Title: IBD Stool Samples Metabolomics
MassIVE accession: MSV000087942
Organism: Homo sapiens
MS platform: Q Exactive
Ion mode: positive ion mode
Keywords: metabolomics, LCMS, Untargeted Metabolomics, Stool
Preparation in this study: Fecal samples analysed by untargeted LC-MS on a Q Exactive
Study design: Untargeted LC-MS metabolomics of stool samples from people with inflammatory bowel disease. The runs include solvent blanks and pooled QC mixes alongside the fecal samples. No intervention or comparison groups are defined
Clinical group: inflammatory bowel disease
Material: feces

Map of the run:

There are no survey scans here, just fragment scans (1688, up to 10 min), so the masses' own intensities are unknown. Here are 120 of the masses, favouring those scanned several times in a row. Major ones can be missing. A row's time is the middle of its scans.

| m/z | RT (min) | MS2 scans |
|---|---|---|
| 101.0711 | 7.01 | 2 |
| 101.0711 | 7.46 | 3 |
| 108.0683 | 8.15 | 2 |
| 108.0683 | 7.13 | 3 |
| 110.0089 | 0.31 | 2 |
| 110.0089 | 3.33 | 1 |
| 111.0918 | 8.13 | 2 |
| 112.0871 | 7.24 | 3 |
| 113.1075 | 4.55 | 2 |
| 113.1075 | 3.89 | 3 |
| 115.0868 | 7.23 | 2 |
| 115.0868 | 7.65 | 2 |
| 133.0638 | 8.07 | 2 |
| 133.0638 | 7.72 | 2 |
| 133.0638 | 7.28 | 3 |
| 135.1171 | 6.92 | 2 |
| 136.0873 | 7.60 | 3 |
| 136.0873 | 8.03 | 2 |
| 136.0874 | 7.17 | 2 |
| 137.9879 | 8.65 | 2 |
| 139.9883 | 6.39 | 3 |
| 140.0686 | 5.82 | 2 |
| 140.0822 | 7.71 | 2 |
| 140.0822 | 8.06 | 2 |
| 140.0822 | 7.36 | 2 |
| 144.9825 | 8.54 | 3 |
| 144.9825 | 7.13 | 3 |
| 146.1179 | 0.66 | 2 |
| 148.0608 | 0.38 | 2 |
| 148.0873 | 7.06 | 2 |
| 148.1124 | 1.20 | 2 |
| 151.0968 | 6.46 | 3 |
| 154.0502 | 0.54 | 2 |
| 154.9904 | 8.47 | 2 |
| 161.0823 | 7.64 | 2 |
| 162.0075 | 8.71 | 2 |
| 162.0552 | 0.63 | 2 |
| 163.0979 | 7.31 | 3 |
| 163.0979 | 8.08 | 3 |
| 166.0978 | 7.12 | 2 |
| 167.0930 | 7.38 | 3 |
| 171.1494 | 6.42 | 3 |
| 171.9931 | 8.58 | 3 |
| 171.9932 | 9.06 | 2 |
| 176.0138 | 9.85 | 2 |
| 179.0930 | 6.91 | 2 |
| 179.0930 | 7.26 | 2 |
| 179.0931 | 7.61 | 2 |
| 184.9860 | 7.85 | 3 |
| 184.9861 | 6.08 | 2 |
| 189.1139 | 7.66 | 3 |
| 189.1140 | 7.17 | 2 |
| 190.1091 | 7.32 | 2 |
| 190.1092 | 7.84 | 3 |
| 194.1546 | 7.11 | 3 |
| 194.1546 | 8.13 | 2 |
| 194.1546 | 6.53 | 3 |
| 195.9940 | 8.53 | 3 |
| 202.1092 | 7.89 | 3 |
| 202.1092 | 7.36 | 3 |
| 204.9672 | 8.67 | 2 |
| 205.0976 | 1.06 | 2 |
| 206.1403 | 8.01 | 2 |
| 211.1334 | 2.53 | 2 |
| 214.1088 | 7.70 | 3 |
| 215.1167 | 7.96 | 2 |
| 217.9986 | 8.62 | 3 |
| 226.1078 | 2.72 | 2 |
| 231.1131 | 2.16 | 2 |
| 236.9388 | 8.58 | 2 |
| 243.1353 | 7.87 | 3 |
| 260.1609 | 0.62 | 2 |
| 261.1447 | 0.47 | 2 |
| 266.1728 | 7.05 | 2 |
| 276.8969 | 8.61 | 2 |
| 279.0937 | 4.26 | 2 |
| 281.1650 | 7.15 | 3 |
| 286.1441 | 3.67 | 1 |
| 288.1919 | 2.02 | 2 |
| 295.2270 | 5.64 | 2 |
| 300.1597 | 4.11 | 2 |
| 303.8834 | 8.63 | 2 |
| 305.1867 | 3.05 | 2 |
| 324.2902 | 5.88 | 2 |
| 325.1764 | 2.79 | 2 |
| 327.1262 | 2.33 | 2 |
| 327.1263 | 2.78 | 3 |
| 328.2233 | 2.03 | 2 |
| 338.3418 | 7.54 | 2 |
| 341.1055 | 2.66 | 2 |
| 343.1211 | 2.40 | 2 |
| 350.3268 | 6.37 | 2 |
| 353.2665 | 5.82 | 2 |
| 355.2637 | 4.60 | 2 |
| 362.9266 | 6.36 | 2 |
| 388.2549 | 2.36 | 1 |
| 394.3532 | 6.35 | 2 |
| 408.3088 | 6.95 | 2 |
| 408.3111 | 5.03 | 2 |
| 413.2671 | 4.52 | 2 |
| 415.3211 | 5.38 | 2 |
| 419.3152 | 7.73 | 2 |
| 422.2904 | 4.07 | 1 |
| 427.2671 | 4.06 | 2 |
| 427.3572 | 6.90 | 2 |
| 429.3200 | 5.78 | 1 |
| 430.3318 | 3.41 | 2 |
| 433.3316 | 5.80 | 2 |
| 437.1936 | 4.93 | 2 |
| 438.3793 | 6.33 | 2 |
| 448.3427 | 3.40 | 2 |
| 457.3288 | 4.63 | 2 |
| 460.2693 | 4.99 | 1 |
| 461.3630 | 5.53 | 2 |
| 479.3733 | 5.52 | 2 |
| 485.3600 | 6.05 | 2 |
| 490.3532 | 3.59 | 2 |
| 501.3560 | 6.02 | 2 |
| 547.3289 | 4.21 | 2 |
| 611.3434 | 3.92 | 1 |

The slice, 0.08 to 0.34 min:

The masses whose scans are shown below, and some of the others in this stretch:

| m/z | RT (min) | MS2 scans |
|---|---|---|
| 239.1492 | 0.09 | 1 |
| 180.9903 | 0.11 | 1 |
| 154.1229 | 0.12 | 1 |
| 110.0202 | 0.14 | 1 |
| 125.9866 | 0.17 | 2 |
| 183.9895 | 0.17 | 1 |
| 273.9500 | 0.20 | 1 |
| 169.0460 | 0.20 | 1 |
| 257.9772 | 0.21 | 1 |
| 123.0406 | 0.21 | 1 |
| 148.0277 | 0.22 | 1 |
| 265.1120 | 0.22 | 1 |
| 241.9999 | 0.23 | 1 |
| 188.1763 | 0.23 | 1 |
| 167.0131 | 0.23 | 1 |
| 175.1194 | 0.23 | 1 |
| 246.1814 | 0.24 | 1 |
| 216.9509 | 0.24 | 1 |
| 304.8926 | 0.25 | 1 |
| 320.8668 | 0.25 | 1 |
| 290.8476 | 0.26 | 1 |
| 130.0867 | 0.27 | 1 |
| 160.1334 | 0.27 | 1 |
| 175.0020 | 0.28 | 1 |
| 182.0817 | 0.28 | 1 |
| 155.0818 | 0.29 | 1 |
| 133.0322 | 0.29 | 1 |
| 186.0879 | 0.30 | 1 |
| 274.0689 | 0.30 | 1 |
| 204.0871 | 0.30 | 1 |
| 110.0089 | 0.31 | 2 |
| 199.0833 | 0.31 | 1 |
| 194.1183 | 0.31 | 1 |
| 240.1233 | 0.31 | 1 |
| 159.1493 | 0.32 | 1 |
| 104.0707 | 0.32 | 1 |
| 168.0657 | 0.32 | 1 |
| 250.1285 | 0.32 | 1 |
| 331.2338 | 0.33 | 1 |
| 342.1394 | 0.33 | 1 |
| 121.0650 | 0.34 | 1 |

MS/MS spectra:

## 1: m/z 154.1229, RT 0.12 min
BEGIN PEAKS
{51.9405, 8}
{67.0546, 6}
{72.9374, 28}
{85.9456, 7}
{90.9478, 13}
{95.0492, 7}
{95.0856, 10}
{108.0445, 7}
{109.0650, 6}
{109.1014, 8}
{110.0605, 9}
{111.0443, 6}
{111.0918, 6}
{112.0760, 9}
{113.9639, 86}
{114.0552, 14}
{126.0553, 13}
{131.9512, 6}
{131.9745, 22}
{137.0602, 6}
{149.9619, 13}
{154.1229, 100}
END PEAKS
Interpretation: Best ion formula, uncertain: C9H16NO+. A better scan would help confirm this. Much of the strong signal is not assigned to this ion.

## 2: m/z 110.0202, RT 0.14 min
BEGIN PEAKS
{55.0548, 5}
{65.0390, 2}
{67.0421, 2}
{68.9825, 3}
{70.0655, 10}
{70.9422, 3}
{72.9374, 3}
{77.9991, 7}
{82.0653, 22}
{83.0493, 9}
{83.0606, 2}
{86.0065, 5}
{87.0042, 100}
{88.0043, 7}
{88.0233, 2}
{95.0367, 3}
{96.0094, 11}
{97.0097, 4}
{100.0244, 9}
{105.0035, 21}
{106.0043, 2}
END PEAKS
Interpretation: Likely inorganic or metal-containing ion. (p = 0.91)

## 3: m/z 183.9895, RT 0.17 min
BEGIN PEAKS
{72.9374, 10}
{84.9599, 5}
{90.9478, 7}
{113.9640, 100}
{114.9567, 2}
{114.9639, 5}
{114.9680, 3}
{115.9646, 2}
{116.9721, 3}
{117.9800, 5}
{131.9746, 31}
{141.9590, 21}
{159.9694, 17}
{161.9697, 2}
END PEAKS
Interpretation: Likely inorganic or metal-containing ion. (p = 0.80)

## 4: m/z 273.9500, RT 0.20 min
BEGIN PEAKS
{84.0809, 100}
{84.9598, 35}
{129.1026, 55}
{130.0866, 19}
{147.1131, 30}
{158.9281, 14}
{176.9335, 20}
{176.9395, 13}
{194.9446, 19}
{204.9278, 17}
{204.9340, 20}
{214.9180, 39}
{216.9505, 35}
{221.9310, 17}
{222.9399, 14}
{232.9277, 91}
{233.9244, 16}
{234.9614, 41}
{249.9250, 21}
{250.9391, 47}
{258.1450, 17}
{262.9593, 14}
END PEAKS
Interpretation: Likely inorganic or metal-containing ion. A better scan would help confirm this. (p = 0.78)

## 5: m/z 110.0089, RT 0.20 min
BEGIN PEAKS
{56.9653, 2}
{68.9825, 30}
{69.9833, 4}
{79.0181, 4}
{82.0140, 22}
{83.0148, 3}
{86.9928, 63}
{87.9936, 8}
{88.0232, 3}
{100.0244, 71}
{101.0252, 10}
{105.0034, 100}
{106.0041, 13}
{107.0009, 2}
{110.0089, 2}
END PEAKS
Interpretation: Likely magnesium adduct ion: MgC3H4NO2+. (p = 0.96)

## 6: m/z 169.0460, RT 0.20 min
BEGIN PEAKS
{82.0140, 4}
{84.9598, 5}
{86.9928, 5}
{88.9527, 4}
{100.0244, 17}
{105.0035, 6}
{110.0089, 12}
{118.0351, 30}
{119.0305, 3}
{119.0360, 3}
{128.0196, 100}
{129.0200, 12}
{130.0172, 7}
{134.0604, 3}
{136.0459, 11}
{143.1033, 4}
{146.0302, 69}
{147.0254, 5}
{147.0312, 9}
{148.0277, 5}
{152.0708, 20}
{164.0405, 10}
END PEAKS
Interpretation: Likely magnesium adduct ion: MgC5H9N2O3+. A better scan would help confirm this. (p = 0.91)

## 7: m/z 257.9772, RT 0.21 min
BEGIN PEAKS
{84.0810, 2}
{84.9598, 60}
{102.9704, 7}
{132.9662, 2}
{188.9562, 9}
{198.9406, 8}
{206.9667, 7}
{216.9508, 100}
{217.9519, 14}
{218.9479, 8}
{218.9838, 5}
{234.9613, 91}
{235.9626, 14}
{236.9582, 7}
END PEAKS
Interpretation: Likely inorganic or metal-containing ion. (p = 0.80)

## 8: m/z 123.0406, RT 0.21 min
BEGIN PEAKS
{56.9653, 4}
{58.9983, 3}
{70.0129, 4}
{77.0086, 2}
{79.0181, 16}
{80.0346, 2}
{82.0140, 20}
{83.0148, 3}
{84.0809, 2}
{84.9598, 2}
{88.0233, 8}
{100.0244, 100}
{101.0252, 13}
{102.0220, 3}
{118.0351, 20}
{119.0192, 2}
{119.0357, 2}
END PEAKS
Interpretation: Likely magnesium adduct ion: MgC4H7N2O+. (p = 0.60)

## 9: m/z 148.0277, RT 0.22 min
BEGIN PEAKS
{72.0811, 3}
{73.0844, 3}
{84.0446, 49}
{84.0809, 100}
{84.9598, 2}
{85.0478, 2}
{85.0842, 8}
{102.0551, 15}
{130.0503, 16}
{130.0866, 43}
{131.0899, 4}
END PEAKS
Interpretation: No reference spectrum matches. Formula: undetermined. Small ions: 84.0446 C4H6NO+.

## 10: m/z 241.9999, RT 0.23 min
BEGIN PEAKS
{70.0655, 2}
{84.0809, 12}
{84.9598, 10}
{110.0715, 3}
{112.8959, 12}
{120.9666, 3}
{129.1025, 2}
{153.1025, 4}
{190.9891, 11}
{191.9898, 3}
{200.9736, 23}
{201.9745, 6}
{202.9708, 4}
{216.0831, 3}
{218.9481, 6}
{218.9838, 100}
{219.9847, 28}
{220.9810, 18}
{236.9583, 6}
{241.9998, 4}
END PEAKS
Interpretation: Likely inorganic or metal-containing ion. (p = 0.80)

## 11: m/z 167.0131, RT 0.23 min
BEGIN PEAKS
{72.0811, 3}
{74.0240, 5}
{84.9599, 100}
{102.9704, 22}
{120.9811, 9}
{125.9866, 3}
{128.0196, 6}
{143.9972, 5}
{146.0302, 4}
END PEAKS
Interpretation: Likely inorganic or metal-containing ion. (p = 0.80)

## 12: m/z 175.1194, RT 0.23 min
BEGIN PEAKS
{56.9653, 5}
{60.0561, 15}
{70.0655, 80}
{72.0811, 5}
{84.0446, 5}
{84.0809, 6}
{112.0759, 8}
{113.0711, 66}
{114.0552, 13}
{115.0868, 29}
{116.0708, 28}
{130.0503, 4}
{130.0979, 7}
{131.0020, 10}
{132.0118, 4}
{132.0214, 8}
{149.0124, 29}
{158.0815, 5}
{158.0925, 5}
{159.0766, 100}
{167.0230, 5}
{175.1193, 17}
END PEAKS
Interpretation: [M+H]+ of C6H14N4O2, probably Arginine, NC(N)=NCCCC(N)C(=O)O. (p = 0.88).
Possible structures for C6H14N4O2 [M+H]+ (probability): Arginine, NC(N)=NCCCC(N)C(=O)O (88%); not listed (12%)

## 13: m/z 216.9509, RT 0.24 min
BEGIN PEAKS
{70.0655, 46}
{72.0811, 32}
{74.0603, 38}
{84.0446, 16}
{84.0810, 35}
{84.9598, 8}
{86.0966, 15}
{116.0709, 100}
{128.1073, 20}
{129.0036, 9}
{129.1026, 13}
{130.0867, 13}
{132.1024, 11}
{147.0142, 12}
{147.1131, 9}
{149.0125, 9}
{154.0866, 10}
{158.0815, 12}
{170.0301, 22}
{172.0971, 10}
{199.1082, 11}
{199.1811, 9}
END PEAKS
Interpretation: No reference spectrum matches. Formula: undetermined.

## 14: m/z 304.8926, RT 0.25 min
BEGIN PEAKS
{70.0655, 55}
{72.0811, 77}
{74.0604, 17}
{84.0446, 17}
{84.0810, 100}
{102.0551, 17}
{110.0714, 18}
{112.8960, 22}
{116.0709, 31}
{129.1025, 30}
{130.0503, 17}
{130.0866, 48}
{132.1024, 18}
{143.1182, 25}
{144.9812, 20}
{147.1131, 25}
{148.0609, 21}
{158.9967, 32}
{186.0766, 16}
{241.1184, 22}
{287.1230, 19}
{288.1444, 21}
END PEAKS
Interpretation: Likely inorganic or metal-containing ion. A better scan would help confirm this. (p = 0.78)

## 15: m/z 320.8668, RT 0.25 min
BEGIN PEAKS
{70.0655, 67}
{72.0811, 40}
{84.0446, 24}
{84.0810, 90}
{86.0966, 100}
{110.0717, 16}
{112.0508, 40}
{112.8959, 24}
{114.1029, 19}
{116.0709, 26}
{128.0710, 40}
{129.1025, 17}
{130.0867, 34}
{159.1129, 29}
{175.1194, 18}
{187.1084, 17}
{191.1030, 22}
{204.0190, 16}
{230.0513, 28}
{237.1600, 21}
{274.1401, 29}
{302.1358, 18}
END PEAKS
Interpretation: Likely inorganic or metal-containing ion. A better scan would help confirm this. (p = 0.75)

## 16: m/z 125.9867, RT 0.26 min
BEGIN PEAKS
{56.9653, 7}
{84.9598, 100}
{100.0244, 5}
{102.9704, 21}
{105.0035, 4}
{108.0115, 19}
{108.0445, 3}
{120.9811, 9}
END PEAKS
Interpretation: Likely calcium adduct ion: CaC3H4NO2+. (p = 0.65)

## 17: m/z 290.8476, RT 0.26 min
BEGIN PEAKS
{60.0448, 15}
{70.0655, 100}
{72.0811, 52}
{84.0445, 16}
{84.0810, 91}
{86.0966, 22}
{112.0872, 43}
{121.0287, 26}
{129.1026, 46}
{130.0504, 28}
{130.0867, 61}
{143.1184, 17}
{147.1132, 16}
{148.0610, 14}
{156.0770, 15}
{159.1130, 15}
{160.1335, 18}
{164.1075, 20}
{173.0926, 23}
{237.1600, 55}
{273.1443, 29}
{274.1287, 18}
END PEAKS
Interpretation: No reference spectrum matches. Formula: undetermined. Small ions: 86.0966 C5H12N+, 84.0810 C5H10N+, 84.0445 C4H6NO+, 72.0811 C4H10N+, 70.0655 C4H8N+.

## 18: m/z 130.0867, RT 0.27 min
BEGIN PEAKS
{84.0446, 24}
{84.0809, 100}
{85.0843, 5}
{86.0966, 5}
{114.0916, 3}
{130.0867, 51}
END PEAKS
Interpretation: Assigned product ions: 86.0966 C5H12N+, 84.0809 C5H10N+, 84.0446 C4H6NO+. [M+H]+ of C6H11NO2; best candidate, uncertain: Pipecolic acid, O=C(O)C1CCCCN1. (p = 0.69).
Possible structures for C6H11NO2 [M+H]+ (probability): Pipecolic acid, O=C(O)C1CCCCN1 (69%); not listed (31%)

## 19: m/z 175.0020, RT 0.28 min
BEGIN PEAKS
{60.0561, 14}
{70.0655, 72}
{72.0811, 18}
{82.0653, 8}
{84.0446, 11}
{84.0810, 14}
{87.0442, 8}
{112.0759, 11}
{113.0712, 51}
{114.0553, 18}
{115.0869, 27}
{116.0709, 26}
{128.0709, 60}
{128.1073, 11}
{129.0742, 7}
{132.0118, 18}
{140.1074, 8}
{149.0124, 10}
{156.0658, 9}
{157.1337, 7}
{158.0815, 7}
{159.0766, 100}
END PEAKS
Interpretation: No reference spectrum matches. Formula: undetermined.

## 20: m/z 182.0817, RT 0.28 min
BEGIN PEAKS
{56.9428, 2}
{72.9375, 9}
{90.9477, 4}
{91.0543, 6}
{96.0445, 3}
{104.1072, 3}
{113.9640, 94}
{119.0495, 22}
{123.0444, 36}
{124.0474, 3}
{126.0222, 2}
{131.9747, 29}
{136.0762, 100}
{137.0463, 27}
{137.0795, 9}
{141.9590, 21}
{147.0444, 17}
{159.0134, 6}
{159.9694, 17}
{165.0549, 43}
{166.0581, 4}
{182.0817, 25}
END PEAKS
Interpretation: Fragment formulas: 165.0549 C9H9O3+, 136.0762 C8H10NO+, 123.0444 C7H7O2+, 119.0495 C8H7O+. [M+H]+ of C9H11NO3, probably Tyrosine, NC(Cc1ccc(O)cc1)C(=O)O. (p = 0.79). Likely class: Carboxylic acids and derivatives.
Possible structures for C9H11NO3 [M+H]+ (probability): Tyrosine, NC(Cc1ccc(O)cc1)C(=O)O (79%); not listed (21%)

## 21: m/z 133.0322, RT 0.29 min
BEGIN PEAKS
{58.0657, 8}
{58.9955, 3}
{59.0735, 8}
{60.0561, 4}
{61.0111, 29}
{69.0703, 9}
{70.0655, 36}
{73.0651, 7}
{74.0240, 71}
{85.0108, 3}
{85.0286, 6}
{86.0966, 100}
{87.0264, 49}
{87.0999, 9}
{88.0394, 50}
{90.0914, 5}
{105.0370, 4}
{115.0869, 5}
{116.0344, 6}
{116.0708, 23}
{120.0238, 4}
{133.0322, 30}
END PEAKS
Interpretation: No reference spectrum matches. Formula: undetermined. Precursor loses CH2O2 to 87.0264. Small ions: 85.0286 C4H5O2+, 73.0651 C4H9O+, 69.0703 C5H9+.

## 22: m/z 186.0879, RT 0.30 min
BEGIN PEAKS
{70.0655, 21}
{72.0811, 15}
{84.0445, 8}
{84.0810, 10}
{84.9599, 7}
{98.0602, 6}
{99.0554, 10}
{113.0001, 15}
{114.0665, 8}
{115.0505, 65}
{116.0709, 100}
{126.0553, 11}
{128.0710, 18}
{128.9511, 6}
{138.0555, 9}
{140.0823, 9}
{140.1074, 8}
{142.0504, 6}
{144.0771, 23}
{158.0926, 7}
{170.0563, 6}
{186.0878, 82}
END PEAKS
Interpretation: Best ion formula, uncertain: C7H12N3O3+. (p = 0.81).
Possible structures for C7H11N3O3 [M+H]+ (probability): N=C(N)C(=O)N1CCCC1C(=O)O (in silico) (11%); not listed (89%)

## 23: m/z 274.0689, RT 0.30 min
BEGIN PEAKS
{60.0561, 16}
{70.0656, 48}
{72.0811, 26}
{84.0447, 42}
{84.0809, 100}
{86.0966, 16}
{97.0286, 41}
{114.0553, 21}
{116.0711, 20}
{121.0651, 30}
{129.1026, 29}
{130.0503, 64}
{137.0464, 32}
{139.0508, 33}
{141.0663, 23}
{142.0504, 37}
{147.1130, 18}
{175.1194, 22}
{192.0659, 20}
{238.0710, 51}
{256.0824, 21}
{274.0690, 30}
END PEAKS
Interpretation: [M+K]+ of C9H17NO6; a weak lead is Methyl 2-acetamido-2-deoxy-glucopyranoside, COC1OC(CO)C(O)C(O)C1NC(C)=O or something close to it. This ion alone may not settle the call. (p = 0.56)

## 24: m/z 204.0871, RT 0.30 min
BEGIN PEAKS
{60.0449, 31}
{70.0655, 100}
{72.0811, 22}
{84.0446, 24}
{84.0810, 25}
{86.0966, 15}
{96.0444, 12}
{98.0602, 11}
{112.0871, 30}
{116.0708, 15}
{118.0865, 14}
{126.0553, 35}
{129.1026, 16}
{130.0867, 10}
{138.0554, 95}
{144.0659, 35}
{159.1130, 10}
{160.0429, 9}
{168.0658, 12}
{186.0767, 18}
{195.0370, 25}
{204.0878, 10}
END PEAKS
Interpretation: Peaks explained: 144.0659 C6H10NO3+, 138.0554 C7H8NO2+, 126.0553 C6H8NO2+, 70.0655 C4H8N+. [M+H-H2O]+ of C8H15NO6; probably N-acetylglucosamine, CC(=O)NC1C(O)OC(CO)C(O)C1O or a near isomer. (p = 0.72).
Possible structures for C8H15NO6 [M+H-H2O]+ (probability): N-acetylglucosamine, CC(=O)NC1C(O)OC(CO)C(O)C1O (37%); N-Acetyl-D-Mannosamine, CC(=O)NC(C=O)C(O)C(O)C(O)CO (5%); CC(=O)NC1C(O)C(O)OC(CO)C1O (4%); not listed (54%)

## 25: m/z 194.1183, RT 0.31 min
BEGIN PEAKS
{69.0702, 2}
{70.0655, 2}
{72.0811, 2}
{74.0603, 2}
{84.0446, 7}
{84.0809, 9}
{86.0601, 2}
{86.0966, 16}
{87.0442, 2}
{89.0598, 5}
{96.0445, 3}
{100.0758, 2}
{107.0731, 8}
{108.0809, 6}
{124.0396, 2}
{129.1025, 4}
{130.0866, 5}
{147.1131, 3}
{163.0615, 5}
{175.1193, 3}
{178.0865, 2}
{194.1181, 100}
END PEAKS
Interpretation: Fragment formulas: 86.0966 C5H12N+, 84.0809 C5H10N+. Likely formula C11H15NO2 ([M+H]+, ion C11H16NO2+). (p = 0.77)

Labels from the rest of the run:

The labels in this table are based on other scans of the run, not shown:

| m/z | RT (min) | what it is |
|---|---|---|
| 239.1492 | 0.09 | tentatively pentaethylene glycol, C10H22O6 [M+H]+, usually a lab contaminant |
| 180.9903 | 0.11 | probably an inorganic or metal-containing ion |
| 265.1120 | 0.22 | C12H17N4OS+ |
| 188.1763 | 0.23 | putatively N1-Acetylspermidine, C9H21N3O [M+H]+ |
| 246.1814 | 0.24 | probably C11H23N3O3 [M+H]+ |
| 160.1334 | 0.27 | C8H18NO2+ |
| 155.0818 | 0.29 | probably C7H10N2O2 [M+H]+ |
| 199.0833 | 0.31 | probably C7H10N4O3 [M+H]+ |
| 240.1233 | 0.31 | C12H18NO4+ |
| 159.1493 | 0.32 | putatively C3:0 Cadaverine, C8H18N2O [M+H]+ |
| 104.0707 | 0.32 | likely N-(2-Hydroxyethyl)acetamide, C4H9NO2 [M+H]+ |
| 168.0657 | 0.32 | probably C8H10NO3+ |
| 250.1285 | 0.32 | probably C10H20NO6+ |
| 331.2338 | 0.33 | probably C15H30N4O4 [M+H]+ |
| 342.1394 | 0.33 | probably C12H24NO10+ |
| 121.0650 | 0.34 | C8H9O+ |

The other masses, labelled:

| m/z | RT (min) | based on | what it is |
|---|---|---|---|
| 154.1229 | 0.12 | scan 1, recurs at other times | tentatively C9H16NO+ (the spectrum may be mixed) (perhaps background, or a peak's tail) |
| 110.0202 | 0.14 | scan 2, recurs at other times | probably an inorganic or metal-containing ion (perhaps background, or a peak's tail) |
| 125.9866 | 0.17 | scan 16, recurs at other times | probably a calcium adduct ion (perhaps background, or a peak's tail) |
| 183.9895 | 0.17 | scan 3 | probably an inorganic or metal-containing ion |
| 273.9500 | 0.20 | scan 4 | probably an inorganic or metal-containing ion |
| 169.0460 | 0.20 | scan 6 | probably a magnesium adduct ion |
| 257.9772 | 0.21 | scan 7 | probably an inorganic or metal-containing ion |
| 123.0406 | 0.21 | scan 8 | probably a magnesium adduct ion |
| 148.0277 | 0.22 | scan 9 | no label |
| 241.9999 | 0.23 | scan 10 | probably an inorganic or metal-containing ion |
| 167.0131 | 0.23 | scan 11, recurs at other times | probably an inorganic or metal-containing ion (perhaps background, or a peak's tail) |
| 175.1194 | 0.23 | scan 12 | likely Arginine, C6H14N4O2 [M+H]+ |
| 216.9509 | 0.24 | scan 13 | no label |
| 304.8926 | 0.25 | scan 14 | probably an inorganic or metal-containing ion |
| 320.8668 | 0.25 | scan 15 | probably an inorganic or metal-containing ion |
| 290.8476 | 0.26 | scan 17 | no label |
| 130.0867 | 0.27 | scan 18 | tentatively Pipecolic acid, C6H11NO2 [M+H]+ |
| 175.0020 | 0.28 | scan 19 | no label |
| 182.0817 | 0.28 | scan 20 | likely Tyrosine, C9H11NO3 [M+H]+ |
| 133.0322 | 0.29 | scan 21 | no label |
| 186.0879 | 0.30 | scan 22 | tentatively C7H12N3O3+ |
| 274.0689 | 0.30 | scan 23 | tentatively Methyl 2-acetamido-2-deoxy-glucopyranoside or an isomer, C9H17NO6 [M+K]+ |
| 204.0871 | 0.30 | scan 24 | likely N-acetylglucosamine or an isomer, C8H15NO6 [M+H-H2O]+ |
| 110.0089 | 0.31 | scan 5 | probably a magnesium adduct ion |
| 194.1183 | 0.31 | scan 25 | probably C11H15NO2 [M+H]+ |